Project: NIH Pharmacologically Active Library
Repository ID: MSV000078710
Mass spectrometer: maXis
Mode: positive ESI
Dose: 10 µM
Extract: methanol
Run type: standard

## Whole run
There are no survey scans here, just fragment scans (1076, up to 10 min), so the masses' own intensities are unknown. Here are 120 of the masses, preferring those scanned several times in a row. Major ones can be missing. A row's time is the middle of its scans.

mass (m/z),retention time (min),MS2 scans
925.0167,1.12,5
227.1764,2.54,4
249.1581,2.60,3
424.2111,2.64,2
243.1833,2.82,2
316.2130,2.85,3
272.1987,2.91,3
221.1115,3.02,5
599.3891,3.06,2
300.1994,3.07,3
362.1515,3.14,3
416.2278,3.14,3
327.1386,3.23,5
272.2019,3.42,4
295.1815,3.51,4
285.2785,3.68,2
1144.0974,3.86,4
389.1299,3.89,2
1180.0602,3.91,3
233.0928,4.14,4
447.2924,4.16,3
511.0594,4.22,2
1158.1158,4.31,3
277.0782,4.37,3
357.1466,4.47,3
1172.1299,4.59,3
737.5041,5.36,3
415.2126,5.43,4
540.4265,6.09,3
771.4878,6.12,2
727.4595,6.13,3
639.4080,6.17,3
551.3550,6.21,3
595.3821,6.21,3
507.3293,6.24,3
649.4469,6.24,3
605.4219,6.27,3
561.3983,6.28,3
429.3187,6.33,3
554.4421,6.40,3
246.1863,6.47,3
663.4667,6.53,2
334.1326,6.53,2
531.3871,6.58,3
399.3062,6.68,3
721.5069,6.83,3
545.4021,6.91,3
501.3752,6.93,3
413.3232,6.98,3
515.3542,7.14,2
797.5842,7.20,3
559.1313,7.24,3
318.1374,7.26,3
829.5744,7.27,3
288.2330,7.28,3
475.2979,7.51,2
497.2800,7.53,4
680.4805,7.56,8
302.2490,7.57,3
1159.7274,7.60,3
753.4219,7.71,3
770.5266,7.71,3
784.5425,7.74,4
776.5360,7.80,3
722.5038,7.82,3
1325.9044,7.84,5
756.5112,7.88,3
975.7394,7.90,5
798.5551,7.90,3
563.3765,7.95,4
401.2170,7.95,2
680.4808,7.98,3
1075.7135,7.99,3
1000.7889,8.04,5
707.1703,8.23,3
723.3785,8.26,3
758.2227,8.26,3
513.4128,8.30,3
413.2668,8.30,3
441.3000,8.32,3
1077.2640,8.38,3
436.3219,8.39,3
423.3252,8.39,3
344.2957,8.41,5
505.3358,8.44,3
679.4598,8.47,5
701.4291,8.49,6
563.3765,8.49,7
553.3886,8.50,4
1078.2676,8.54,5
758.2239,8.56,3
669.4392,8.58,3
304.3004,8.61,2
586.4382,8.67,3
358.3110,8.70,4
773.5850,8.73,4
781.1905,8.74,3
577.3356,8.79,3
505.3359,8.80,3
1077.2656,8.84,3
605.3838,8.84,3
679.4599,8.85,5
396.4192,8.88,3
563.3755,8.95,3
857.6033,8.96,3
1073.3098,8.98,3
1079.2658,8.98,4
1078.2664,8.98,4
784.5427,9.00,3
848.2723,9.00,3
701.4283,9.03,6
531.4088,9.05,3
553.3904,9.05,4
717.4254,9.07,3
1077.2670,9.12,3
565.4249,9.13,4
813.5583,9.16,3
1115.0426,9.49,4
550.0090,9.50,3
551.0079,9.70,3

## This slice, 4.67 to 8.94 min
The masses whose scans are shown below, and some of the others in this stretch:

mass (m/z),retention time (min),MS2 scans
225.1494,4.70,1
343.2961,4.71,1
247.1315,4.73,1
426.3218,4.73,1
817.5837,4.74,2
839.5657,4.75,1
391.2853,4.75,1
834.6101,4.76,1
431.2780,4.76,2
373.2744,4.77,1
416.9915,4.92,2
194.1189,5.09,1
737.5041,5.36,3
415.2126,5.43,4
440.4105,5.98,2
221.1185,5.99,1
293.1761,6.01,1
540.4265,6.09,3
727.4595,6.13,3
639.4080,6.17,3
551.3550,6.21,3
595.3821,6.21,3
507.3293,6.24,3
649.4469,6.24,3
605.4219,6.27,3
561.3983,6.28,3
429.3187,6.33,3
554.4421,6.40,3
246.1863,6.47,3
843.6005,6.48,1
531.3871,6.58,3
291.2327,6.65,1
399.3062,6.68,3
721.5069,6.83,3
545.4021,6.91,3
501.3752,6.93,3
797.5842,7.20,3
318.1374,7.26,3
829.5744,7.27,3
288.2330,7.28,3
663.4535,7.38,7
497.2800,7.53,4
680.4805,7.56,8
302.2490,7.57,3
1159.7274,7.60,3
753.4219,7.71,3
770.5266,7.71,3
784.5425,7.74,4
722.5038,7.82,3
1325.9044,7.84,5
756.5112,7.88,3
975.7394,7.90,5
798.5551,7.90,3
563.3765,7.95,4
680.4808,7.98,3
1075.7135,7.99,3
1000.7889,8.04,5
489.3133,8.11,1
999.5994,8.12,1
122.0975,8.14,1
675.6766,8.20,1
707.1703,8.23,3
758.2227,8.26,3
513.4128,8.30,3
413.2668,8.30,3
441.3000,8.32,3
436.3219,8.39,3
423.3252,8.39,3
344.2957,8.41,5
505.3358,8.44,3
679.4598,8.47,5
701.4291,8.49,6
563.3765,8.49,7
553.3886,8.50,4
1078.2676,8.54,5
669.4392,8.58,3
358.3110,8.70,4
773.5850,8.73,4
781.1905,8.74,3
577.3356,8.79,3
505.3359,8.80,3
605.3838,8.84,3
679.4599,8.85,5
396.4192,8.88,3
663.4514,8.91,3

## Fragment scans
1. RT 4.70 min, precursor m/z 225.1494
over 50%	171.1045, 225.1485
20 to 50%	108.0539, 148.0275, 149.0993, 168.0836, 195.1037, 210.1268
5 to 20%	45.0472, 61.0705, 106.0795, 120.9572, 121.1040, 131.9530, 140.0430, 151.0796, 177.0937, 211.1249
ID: Best ion formula, uncertain: C13H21O3+. This scan alone may not settle the call. Much of the strong signal is not assigned to this ion.

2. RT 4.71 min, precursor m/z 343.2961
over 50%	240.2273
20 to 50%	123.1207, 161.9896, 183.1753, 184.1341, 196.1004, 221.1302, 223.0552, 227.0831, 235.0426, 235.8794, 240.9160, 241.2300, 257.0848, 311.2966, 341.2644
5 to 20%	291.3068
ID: Assigned product ions: 184.1341 C10H18NO2+, 183.1753 C12H23O+. Best ion formula, uncertain: C19H39N2O3+. Much of the strong signal is not assigned to this ion.

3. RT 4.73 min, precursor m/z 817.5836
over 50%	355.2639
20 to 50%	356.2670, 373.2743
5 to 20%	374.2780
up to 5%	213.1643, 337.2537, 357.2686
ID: Fragments: 373.2743 C24H37O3+, 355.2639 C24H35O2+. Ion formula C48H81O10+; adduct and structure open. (p = 1.00) Likely class: Steroids and steroid derivatives.

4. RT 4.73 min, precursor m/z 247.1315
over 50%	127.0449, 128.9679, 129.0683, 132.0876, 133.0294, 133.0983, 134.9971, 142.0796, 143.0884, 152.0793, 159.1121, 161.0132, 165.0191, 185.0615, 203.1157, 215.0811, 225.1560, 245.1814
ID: Best ion formula, uncertain: C13H20NaO3+. This ion alone may not settle the call. Much of the strong signal is not assigned to this ion.

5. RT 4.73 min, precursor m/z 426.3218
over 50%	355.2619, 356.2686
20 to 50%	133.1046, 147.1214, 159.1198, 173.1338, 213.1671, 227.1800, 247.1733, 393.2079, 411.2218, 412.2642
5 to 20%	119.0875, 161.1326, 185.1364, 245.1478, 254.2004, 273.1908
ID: Peaks explained: 355.2619 C24H35O2+, 227.1800 C17H23+, 173.1338 C13H17+, 161.1326 C12H17+. [M+NH4]+ of C24H40O5; probably cholic acid, CC(CCC(=O)O)C1CCC2C3C(O)CC4CC(O)CCC4(C)C3CC(O)C12C or a near isomer. Much of the strong signal is not assigned to this ion.

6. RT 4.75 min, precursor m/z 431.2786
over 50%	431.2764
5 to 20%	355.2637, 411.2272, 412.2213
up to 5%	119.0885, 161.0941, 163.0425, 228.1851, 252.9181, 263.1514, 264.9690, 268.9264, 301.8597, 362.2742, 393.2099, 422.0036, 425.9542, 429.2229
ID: Appears at about the same time as scan 5, and together they fit one molecule, C24H40O5, as [M+NH4]+ there and [M+Na]+ here. The ion is then C24H40NaO5+.

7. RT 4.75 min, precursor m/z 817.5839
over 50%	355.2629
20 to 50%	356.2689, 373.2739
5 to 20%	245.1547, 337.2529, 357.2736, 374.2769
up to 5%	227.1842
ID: Comes out with scan 5, and the two masses fit one molecule, C24H40O5, as [M+NH4]+ there and [2M+H]+ here. So this ion is probably C48H81O10+.

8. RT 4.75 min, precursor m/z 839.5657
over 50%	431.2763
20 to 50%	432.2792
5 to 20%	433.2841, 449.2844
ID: Elutes with scan 5, and the two masses fit one molecule, C24H40O5, as [M+NH4]+ there and [2M+Na]+ here. So this ion is probably C48H80NaO10+.

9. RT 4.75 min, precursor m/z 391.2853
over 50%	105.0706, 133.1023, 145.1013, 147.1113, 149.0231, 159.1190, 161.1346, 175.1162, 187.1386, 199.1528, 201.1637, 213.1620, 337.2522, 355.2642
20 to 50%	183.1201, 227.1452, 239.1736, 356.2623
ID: Losses from the precursor: 2 H2O to 355.2642, 3 H2O to 337.2522. Assigned product ions: 355.2642 C24H35O2+, 337.2522 C24H33O+, 213.1620 C16H21+, 201.1637 C15H21+, 149.0231 C8H5O3+, 105.0706 C8H9+. Ion formula C24H39O4+; adduct and structure open. Much of the strong signal is not assigned to this ion.

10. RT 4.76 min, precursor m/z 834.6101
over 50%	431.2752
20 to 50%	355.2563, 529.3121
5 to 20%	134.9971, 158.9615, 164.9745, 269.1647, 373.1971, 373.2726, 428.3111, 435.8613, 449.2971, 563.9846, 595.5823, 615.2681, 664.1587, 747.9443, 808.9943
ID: Appears at about the same time as scan 5, and together they fit one molecule, C24H40O5, as [M+NH4]+ there and [2M+NH4]+ here. That would make the ion C48H84NO10+.

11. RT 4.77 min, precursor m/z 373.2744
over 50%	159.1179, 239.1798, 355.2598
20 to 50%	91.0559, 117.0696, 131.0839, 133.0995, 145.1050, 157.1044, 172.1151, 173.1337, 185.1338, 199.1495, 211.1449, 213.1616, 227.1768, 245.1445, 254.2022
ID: Fragments: 239.1798 C18H23+, 159.1179 C12H15+. Ion formula C24H37O3+; adduct and structure open. (p = 0.95).
Candidates for C24H40O5 [M+H-2H2O]+, with the chance of each: cholic acid, CC(CCC(=O)O)C1CCC2C3C(O)CC4CC(O)CCC4(C)C3CC(O)C12C 0.07; avicholic acid, CC(CCC(=O)O)C1C(O)CC2C3C(O)CC4CC(O)CCC4(C)C3CCC21C 0.04; something else 0.89

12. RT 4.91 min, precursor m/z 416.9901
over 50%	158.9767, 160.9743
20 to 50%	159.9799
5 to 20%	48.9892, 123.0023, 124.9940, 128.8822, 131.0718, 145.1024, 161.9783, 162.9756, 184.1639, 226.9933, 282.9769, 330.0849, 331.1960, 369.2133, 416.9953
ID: Reads as inorganic or metal-containing ion. This scan alone may not settle the call. (p = 0.65)

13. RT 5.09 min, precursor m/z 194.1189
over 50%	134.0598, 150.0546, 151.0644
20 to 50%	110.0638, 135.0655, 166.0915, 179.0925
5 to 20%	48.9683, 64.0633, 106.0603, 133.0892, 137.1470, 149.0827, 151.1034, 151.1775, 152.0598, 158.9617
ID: Assigned ions: 150.0546 C8H8NO2+, 134.0598 C8H8NO+. [M+H]+ of C11H15NO2; best candidate, uncertain: Ethyl 4-(dimethylamino)benzoate, CCOC(=O)c1ccc(N(C)C)cc1. Much of the strong signal is not assigned to this ion.

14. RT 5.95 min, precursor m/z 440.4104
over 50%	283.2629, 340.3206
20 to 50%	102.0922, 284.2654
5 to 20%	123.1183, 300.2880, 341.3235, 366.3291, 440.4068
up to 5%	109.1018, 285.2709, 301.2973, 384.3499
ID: Ion C27H54NO3+, likely [M+H]+ of C27H53NO3; structure open. (p = 0.95). Likely class: Fatty Acyls.
Candidates for C27H53NO3 [M+H]+, with the chance of each: CCCCCCCCCCCCCCCC(=O)OCCN1C(C)(C)CC(O)CC1(C)C (in silico) 0.21; something else 0.79

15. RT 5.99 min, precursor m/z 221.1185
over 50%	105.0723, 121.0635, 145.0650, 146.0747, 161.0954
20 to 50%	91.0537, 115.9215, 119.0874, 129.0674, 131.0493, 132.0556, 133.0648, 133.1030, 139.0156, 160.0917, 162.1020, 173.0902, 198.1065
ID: Losses from the precursor: C2H4O2 to 161.0954. Peaks explained: 161.0954 C11H13O+, 145.0650 C10H9O+. Best ion formula, uncertain: C13H17O3+. Much of the strong signal is not assigned to this ion.

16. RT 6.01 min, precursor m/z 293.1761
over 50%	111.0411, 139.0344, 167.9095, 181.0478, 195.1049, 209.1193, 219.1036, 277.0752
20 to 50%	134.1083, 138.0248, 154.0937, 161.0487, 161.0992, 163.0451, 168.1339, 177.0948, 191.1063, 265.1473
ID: Best ion formula, uncertain: C17H25O4+. This scan alone may not settle the call. Much of the strong signal is not assigned to this ion.

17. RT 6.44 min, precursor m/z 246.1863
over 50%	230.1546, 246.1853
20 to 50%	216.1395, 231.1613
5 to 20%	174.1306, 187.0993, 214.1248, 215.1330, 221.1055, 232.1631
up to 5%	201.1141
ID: Fragment formulas: 230.1546 C15H20NO+, 216.1395 C14H18NO+. Ion C16H24NO+, likely [M+H]+ of C16H23NO; structure open. (p = 0.91).
Candidates for C16H23NO [M+H]+, with the chance of each: 5,7-ditert-butyl-2-methyl-1,3-benzoxazole, Cc1nc2cc(C(C)(C)C)cc(C(C)(C)C)c2o1 0.33; 6,8-ditert-butyl-2H-pyrano[2,3-c]pyridine, CC(C)(C)c1cc2c(c(C(C)(C)C)n1)OCC=C2 0.04; something else 0.63

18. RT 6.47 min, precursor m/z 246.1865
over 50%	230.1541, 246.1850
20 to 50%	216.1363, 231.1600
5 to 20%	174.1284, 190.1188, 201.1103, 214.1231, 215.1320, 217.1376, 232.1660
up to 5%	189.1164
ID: Ion C16H24NO+, likely [M+H]+ of C16H23NO; structure open. (p = 0.91).
Candidates for C16H23NO [M+H]+, with the chance of each: 5,7-ditert-butyl-2-methyl-1,3-benzoxazole, Cc1nc2cc(C(C)(C)C)cc(C(C)(C)C)c2o1 0.33; 6,8-ditert-butyl-2H-pyrano[2,3-c]pyridine, CC(C)(C)c1cc2c(c(C(C)(C)C)n1)OCC=C2 0.04; something else 0.63

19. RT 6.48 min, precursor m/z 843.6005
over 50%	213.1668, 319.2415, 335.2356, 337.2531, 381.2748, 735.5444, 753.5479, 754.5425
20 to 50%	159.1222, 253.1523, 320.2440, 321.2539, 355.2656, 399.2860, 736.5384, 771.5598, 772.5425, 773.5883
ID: Fragments: 735.5444 C43H75O9+, 399.2860 C26H39O3+, 381.2748 C26H37O2+, 337.2531 C24H33O+, 335.2356 C24H31O+, 319.2415 C24H31+. Best ion formula, uncertain: C50H83O10+. (p = 0.58).
Candidates for C50H82O10 [M+H]+, with the chance of each: CC(CCC(=O)OCCOC(=O)CCC(C)C1CCC2C3C(O)CC4CC(O)CCC4(C)C3CC(O)C12C)C1CCC2C3C(O)CC4CC(O)CCC4(C)C3CC(O)C12C 0.14; something else 0.86

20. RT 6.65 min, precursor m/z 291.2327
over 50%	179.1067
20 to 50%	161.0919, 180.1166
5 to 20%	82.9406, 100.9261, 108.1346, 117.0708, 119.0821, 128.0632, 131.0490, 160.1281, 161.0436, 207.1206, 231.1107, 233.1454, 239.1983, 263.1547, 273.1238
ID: Peaks explained: 239.1983 C15H27O2+, 179.1067 C11H15O2+, 131.0490 C9H7O+, 117.0708 C9H9+. Best ion formula, uncertain: C19H31O2+. Much of the strong signal is not assigned to this ion.

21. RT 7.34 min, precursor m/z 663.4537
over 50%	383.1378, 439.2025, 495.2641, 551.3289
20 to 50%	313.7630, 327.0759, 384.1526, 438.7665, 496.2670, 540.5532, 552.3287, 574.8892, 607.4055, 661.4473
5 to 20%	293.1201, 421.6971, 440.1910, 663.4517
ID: Fragment formulas: 551.3289 C34H48O4P+, 495.2641 C30H40O4P+, 439.2025 C26H32O4P+, 383.1378 C22H24O4P+. Ion formula C42H64O4P+; adduct and structure open. (p = 0.98).
Candidates for C42H63O4P [M+H]+, with the chance of each: Tris(2,4-di-tert-butylphenyl)phosphate, CC(C)(C)c1ccc(OP(=O)(Oc2ccc(C(C)(C)C)cc2C(C)(C)C)Oc2ccc(C(C)(C)C)cc2C(C)(C)C)c(C(C)(C)C)c1 0.20; something else 0.80

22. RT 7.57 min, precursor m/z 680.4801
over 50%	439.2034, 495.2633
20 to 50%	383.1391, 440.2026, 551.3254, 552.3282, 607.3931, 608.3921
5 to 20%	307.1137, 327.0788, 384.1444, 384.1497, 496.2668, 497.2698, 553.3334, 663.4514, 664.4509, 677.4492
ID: Assigned product ions: 607.3931 C38H56O4P+, 552.3282 C33H47NO4P+, 551.3254 C34H48O4P+, 495.2633 C30H40O4P+, 439.2034 C26H32O4P+, 383.1391 C22H24O4P+. Ion formula C42H67NO4P+; adduct and structure open. (p = 0.94) Likely class: Organic phosphoric acids and derivatives.

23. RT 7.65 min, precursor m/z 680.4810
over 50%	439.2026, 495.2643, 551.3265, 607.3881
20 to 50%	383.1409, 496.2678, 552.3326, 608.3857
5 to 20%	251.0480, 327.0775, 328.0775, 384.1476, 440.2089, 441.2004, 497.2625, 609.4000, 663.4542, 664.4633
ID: Fragment formulas: 495.2643 C30H40O4P+, 439.2026 C26H32O4P+. Ion formula C42H67NO4P+; adduct and structure open. (p = 0.94)

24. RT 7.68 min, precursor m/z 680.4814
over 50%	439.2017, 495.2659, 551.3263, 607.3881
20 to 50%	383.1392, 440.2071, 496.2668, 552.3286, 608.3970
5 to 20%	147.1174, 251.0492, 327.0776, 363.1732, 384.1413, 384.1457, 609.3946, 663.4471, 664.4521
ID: Ion formula C42H67NO4P+; adduct and structure open. (p = 0.94) Likely class: Organic phosphoric acids and derivatives.

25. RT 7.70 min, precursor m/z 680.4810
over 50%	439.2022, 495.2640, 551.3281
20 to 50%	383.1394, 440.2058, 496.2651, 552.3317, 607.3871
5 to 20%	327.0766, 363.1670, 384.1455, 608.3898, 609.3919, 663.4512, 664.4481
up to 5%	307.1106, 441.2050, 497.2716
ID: Peaks explained: 663.4512 C42H64O4P+, 607.3871 C38H56O4P+, 551.3281 C34H48O4P+, 495.2640 C30H40O4P+, 439.2022 C26H32O4P+, 383.1394 C22H24O4P+. Ion formula C42H67NO4P+; adduct and structure open. (p = 0.94) Likely class: Organic phosphoric acids and derivatives.

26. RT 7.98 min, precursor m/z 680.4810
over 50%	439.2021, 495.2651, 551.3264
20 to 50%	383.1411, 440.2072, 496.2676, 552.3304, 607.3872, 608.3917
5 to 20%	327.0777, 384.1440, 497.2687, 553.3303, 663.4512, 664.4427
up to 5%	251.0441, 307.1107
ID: Peaks explained: 551.3264 C34H48O4P+, 495.2651 C30H40O4P+. Ion formula C42H67NO4P+; adduct and structure open. (p = 0.94)

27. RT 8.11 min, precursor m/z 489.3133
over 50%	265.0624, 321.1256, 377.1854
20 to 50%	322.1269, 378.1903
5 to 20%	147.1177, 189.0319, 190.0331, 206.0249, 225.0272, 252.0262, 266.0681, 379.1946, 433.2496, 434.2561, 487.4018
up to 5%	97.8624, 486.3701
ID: Fragment formulas: 433.2496 C25H38O4P+, 377.1854 C21H30O4P+, 321.1256 C17H22O4P+, 147.1177 C11H15+. Ion C29H46O4P+, likely [M+H]+ of C29H45O4P; structure open. (p = 0.91) Likely class: Organic phosphoric acids and derivatives.

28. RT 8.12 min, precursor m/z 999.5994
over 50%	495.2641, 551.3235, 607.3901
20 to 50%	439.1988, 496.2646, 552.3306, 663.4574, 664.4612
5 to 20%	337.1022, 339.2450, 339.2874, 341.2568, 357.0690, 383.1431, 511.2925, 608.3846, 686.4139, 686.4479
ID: Ion C58H90NaO8P2+, likely [2M+Na]+ of C29H45O4P; structure open. (p = 0.89) Likely class: Organic phosphoric acids and derivatives. This ion alone may not settle the call.

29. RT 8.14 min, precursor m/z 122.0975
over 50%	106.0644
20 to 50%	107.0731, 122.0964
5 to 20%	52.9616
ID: Ion C8H12N+, likely [M+H]+ of C8H11N; structure open. (p = 0.91).
Candidates for C8H11N [M+H]+, with the chance of each: N,N-Dimethylaniline, CN(C)c1ccccc1 0.49; 2,4,6-Trimethylpyridine, Cc1cc(C)nc(C)c1 0.11; something else 0.40

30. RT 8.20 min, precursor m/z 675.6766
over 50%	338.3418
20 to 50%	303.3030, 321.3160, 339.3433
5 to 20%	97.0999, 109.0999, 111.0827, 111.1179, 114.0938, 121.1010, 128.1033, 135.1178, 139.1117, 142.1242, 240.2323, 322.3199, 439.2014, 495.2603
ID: Fragment formulas: 338.3418 C22H44NO+, 321.3160 C22H41O+. Ion formula C44H87N2O2+; adduct and structure open. (p = 0.99) Likely class: Fatty Acyls.

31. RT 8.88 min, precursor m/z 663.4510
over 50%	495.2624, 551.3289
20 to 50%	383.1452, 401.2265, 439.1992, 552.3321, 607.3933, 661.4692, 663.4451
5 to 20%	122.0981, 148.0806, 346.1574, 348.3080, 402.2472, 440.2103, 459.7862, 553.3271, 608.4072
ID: Fragment formulas: 607.3933 C38H56O4P+, 551.3289 C34H48O4P+, 495.2624 C30H40O4P+. Ion formula C42H64O4P+; adduct and structure open. (p = 0.93).
Candidates for C42H63O4P [M+H]+, with the chance of each: Tris(2,4-di-tert-butylphenyl)phosphate, CC(C)(C)c1ccc(OP(=O)(Oc2ccc(C(C)(C)C)cc2C(C)(C)C)Oc2ccc(C(C)(C)C)cc2C(C)(C)C)c(C(C)(C)C)c1 0.43; tris(2,6-ditert-butylphenyl) phosphate, CC(C)(C)c1cccc(C(C)(C)C)c1OP(=O)(Oc1c(C(C)(C)C)cccc1C(C)(C)C)Oc1c(C(C)(C)C)cccc1C(C)(C)C 0.06; tris(2,5-ditert-butylphenyl) phosphate, CC(C)(C)c1ccc(C(C)(C)C)c(OP(=O)(Oc2cc(C(C)(C)C)ccc2C(C)(C)C)Oc2cc(C(C)(C)C)ccc2C(C)(C)C)c1 0.03; something else 0.48

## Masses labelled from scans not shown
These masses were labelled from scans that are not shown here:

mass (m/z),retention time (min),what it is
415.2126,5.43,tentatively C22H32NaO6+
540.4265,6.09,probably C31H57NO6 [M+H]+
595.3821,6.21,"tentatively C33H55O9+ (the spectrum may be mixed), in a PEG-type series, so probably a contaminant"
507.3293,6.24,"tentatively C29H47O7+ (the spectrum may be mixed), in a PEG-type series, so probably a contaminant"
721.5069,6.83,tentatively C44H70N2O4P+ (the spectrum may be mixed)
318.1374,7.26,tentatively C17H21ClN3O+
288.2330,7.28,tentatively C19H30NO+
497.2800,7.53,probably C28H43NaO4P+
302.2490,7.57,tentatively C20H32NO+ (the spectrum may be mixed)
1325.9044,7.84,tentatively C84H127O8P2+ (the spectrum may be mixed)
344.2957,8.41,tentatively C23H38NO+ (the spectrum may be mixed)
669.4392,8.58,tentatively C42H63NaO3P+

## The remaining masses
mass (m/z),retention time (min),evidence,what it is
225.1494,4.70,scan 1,tentatively C13H21O3+ (the spectrum may be mixed)
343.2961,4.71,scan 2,tentatively C19H39N2O3+ (the spectrum may be mixed)
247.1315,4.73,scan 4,tentatively C13H20NaO3+ (the spectrum may be mixed)
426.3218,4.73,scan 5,"likely cholic acid or an isomer, C24H40O5 [M+NH4]+ (the spectrum may be mixed)"
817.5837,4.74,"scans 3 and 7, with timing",probably [2M+H]+ of the molecule that gives 426.3218 (likely cholic acid or an isomer)
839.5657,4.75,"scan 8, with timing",probably [2M+Na]+ of the molecule that gives 426.3218 (likely cholic acid or an isomer)
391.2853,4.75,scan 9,probably C24H39O4+ (the spectrum may be mixed)
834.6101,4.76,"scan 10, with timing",probably [2M+NH4]+ of the molecule that gives 426.3218 (likely cholic acid or an isomer)
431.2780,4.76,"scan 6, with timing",probably [M+Na]+ of the molecule that gives 426.3218 (likely cholic acid or an isomer)
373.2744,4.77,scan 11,C24H37O3+
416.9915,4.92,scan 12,probably an inorganic or metal-containing ion
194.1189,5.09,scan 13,"tentatively Ethyl 4-(dimethylamino)benzoate, C11H15NO2 [M+H]+ (the spectrum may be mixed)"
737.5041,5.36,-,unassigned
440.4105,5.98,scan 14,probably C27H53NO3 [M+H]+
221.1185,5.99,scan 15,tentatively C13H17O3+ (the spectrum may be mixed)
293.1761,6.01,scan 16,tentatively C17H25O4+ (the spectrum may be mixed)
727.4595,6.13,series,"probably an ethoxylated polymer, in a series 44.026 Da apart in neutral mass"
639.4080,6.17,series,"probably an ethoxylated polymer, in a series 44.026 Da apart in neutral mass"
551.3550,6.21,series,"probably an ethoxylated polymer, in a series 44.026 Da apart in neutral mass"
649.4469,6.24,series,"probably an ethoxylated polymer, in a series 44.026 Da apart in neutral mass"
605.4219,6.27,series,"probably an ethoxylated polymer, in a series 44.026 Da apart in neutral mass"
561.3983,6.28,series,"probably an ethoxylated polymer, in a series 44.026 Da apart in neutral mass"
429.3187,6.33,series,"probably an ethoxylated polymer, in a series 44.026 Da apart in neutral mass"
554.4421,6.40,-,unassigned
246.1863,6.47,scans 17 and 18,probably C16H23NO [M+H]+
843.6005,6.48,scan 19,tentatively C50H83O10+
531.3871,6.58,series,"probably an ethoxylated polymer, in a series 44.026 Da apart in neutral mass"
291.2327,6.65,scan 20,tentatively C19H31O2+ (the spectrum may be mixed)
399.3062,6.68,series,"probably an ethoxylated polymer, in a series 44.026 Da apart in neutral mass"
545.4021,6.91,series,"probably an ethoxylated polymer, in a series 44.026 Da apart in neutral mass"
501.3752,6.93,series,"probably an ethoxylated polymer, in a series 44.026 Da apart in neutral mass"
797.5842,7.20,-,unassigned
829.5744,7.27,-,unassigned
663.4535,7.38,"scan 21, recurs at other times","C42H64O4P+ (perhaps background, or a peak's tail)"
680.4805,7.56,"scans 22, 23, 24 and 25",C42H67NO4P+
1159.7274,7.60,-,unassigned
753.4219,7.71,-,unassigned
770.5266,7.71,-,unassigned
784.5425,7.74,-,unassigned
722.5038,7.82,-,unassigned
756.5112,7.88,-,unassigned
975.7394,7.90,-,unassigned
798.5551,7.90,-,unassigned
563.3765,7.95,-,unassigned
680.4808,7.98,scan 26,C42H67NO4P+
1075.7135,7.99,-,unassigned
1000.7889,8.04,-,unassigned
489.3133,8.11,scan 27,probably C29H45O4P [M+H]+
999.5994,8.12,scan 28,probably C29H45O4P [2M+Na]+
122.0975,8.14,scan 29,probably C8H11N [M+H]+
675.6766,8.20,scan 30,C44H87N2O2+
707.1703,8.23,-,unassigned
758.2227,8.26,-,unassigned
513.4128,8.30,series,"probably an ethoxylated polymer, in a series 44.026 Da apart in neutral mass"
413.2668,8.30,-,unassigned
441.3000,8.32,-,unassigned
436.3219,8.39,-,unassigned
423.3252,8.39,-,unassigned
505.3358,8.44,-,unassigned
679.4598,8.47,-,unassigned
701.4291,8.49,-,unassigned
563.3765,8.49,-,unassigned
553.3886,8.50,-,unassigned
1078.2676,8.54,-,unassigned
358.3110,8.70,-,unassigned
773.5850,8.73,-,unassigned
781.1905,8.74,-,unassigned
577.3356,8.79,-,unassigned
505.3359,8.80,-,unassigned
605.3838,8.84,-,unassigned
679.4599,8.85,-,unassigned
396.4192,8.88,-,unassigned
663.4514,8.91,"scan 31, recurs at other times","C42H64O4P+ (perhaps background, or a peak's tail)"

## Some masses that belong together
- At 4.73 min, 5 masses probably come from one molecule, likely cholic acid or an isomer (C24H40O5): 426.3218 [M+NH4]+, 431.2780 [M+Na]+, 817.5837 [2M+H]+, 839.5657 [2M+Na]+ and 834.6101 [2M+NH4]+.